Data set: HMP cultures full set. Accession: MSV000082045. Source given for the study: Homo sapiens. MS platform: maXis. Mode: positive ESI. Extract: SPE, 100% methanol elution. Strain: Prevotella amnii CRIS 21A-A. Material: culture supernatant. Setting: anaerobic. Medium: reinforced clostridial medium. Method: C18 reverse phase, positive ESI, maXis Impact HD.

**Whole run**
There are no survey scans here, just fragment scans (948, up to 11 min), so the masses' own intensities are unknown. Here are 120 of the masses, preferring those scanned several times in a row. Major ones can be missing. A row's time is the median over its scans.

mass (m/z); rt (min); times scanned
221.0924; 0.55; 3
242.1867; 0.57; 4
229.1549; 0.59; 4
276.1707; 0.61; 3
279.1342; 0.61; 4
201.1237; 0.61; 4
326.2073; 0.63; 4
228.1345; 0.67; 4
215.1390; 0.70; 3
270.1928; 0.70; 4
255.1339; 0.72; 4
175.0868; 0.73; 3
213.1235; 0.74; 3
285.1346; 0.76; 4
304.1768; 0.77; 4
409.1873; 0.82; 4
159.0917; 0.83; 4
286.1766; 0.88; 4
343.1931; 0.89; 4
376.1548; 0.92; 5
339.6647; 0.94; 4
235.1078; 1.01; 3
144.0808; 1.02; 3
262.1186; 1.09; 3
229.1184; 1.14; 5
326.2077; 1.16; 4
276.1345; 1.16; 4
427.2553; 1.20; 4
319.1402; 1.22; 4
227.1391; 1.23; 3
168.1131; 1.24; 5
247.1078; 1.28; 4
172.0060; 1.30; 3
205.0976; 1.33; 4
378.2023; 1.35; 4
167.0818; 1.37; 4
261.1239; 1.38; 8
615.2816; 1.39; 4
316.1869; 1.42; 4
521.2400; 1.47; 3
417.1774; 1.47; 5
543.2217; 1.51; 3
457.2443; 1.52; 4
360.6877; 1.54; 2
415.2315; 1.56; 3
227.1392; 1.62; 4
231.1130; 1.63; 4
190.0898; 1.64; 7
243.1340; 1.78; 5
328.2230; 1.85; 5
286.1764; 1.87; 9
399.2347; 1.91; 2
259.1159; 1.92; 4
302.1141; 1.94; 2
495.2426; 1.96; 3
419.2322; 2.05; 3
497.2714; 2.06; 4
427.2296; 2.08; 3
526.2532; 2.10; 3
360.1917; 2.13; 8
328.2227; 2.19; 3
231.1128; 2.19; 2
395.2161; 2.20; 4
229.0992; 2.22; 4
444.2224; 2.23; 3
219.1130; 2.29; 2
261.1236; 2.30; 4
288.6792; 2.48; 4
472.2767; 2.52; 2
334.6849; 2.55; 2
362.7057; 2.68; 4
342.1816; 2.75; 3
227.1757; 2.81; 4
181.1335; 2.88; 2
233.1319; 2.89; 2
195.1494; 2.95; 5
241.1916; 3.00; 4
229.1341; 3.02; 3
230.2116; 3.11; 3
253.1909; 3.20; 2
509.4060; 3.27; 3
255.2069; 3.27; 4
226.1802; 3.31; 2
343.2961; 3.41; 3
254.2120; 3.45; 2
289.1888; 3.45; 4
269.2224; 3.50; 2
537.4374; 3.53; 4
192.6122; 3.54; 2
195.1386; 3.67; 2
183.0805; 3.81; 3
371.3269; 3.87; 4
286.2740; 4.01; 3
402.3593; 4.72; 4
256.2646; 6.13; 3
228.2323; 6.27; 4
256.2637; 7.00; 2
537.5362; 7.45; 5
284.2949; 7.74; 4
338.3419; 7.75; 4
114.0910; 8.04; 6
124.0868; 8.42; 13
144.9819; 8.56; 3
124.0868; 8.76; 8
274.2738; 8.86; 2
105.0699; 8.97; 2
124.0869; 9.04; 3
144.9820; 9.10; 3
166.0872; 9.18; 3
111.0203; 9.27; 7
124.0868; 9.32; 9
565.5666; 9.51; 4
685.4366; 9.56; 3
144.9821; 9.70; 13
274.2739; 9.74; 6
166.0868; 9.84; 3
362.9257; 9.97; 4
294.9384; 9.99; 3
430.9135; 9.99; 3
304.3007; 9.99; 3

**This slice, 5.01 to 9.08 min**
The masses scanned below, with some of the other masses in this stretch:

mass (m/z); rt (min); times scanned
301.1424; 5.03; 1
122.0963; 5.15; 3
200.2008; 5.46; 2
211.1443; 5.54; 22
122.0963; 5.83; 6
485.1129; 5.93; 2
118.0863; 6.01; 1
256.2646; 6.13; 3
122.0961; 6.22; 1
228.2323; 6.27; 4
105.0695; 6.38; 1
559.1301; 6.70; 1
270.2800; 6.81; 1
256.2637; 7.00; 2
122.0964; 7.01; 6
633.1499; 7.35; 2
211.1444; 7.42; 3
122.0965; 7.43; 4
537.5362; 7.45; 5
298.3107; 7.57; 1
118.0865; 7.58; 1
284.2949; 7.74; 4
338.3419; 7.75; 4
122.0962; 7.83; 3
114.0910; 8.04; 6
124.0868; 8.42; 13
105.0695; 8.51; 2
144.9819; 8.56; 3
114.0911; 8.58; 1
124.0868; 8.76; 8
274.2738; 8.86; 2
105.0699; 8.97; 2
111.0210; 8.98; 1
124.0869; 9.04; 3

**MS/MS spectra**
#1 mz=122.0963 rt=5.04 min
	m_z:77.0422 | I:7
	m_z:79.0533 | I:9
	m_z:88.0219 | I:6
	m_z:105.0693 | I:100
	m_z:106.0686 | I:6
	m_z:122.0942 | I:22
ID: Composition C8H12N+; not identified further.

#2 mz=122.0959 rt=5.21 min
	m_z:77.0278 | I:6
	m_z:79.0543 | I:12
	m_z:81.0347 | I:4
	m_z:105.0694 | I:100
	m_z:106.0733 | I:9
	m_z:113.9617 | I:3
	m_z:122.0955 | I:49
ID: Peaks explained: 105.0694 C8H9+, 79.0543 C6H7+. Composition C8H12N+; not identified further. Likely class: Benzene and substituted derivatives.

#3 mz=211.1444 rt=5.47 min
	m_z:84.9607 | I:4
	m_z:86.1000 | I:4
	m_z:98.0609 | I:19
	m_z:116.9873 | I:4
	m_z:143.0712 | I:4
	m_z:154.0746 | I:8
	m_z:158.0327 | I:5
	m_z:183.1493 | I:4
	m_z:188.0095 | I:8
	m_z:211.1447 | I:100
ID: Likely formula C11H18N2O2 ([M+H]+, ion C11H19N2O2+).
Ranked candidates for C11H18N2O2 [M+H]+: Cyclo(proline-leucine), CC(C)CC1NC(=O)C2CCCN2C1=O: 34%; something else: 66%

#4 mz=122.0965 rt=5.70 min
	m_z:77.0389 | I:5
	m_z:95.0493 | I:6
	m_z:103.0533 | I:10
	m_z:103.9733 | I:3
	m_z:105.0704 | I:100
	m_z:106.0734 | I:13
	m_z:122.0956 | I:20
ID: Composition C8H12N+; not identified further.

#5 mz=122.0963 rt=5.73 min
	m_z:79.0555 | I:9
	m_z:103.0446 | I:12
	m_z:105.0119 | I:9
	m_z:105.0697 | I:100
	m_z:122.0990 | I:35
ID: Composition C8H12N+; not identified further.

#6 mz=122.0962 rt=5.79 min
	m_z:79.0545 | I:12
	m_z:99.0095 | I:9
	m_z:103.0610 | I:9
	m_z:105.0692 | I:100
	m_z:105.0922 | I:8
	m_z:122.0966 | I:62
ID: Composition C8H12N+; not identified further.

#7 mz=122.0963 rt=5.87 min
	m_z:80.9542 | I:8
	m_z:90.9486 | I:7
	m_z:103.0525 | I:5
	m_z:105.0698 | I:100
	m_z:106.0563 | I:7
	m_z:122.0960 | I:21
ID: Composition C8H12N+; not identified further.

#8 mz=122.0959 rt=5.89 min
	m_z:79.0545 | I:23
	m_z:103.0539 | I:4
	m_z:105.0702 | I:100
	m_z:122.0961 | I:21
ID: Composition C8H12N+; not identified further.

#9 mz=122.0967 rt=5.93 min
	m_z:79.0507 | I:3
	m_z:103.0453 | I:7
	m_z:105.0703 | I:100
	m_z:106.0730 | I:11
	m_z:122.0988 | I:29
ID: Composition C8H12N+; not identified further. Likely class: Benzene and substituted derivatives.

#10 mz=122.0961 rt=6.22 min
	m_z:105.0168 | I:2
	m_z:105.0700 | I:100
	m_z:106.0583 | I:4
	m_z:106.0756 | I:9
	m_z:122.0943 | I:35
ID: Composition C8H12N+; not identified further.

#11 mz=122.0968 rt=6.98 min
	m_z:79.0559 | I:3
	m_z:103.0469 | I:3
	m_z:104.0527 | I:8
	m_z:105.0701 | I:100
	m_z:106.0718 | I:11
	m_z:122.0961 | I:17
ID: Composition C8H12N+; not identified further.

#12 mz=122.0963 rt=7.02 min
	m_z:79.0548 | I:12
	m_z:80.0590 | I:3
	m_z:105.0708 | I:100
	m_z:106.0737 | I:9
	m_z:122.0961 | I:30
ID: Composition C8H12N+; not identified further.

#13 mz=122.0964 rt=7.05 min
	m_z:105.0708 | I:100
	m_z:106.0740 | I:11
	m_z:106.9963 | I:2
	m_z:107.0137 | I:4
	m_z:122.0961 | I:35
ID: Composition C8H12N+; not identified further.

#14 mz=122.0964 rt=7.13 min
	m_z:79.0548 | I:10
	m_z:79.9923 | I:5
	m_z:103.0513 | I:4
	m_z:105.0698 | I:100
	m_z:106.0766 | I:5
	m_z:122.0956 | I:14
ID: Peaks explained: 105.0698 C8H9+, 79.0548 C6H7+. Composition C8H12N+; not identified further.

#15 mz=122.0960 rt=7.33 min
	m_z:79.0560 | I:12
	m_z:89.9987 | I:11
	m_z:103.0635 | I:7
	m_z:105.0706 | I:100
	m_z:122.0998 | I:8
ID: Composition C8H12N+; not identified further.

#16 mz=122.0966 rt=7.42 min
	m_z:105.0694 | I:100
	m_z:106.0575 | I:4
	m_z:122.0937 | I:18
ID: Composition C8H12N+; not identified further.

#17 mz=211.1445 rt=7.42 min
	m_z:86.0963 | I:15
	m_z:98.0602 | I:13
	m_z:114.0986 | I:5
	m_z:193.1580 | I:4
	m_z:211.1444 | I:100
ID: Likely formula C11H18N2O2 ([M+H]+, ion C11H19N2O2+). Likely class: Carboxylic acids and derivatives.

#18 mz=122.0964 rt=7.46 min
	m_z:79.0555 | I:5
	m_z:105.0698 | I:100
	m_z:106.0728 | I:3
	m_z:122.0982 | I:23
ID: Composition C8H12N+; not identified further.

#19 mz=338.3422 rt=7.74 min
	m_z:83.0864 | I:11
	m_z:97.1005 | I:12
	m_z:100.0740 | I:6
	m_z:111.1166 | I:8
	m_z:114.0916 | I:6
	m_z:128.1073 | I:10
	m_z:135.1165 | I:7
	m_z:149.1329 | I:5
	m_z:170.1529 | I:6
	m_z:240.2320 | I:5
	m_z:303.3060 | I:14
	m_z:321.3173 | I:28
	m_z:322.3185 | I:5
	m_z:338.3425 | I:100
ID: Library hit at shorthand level: FA 22:1 amide | C22H43NO | [M+H]+.

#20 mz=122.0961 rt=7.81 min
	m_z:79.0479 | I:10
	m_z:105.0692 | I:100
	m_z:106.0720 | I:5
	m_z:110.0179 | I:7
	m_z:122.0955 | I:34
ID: Composition C8H12N+; not identified further.

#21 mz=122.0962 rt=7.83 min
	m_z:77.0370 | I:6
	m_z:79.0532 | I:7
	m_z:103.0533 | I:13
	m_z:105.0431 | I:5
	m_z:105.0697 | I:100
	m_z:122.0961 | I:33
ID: Composition C8H12N+; not identified further.

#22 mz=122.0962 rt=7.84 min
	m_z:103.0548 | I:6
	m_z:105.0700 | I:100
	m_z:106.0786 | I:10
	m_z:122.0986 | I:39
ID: Composition C8H12N+; not identified further.

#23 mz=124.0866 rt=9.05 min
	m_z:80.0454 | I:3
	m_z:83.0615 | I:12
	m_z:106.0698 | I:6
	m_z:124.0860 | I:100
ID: Composition C6H10N3+; not identified further.

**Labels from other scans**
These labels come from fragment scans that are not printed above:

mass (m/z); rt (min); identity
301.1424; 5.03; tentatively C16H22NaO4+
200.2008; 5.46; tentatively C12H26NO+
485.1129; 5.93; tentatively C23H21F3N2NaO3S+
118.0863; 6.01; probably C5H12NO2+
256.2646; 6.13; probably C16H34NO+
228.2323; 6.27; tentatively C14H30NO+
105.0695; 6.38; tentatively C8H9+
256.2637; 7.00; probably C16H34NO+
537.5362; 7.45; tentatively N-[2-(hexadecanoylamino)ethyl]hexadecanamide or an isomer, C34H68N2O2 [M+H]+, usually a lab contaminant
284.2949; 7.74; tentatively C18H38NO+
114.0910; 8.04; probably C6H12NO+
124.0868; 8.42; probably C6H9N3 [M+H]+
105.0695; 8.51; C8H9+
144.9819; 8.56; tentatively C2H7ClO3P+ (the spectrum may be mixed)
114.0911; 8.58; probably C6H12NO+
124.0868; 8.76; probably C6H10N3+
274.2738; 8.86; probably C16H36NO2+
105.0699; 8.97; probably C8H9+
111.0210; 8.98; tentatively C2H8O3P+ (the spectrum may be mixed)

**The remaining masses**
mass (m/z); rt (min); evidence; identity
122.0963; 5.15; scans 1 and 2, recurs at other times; C8H12N+ (perhaps background, or a peak's tail)
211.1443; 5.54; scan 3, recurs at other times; probably C11H18N2O2 [M+H]+ (perhaps background, or a peak's tail)
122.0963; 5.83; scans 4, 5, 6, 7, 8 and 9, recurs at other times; C8H12N+ (perhaps background, or a peak's tail)
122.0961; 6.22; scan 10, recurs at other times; C8H12N+ (perhaps background, or a peak's tail)
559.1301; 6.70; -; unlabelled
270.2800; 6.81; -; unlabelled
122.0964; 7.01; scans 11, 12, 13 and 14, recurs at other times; C8H12N+ (perhaps background, or a peak's tail)
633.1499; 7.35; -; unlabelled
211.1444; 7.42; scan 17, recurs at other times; probably C11H18N2O2 [M+H]+ (perhaps background, or a peak's tail)
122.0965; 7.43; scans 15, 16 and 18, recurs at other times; C8H12N+ (perhaps background, or a peak's tail)
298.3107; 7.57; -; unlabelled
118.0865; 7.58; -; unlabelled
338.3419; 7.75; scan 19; putatively FA 22:1 amide, C22H43NO [M+H]+, usually a lab contaminant
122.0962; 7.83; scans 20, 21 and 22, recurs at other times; C8H12N+ (perhaps background, or a peak's tail)
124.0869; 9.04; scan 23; C6H10N3+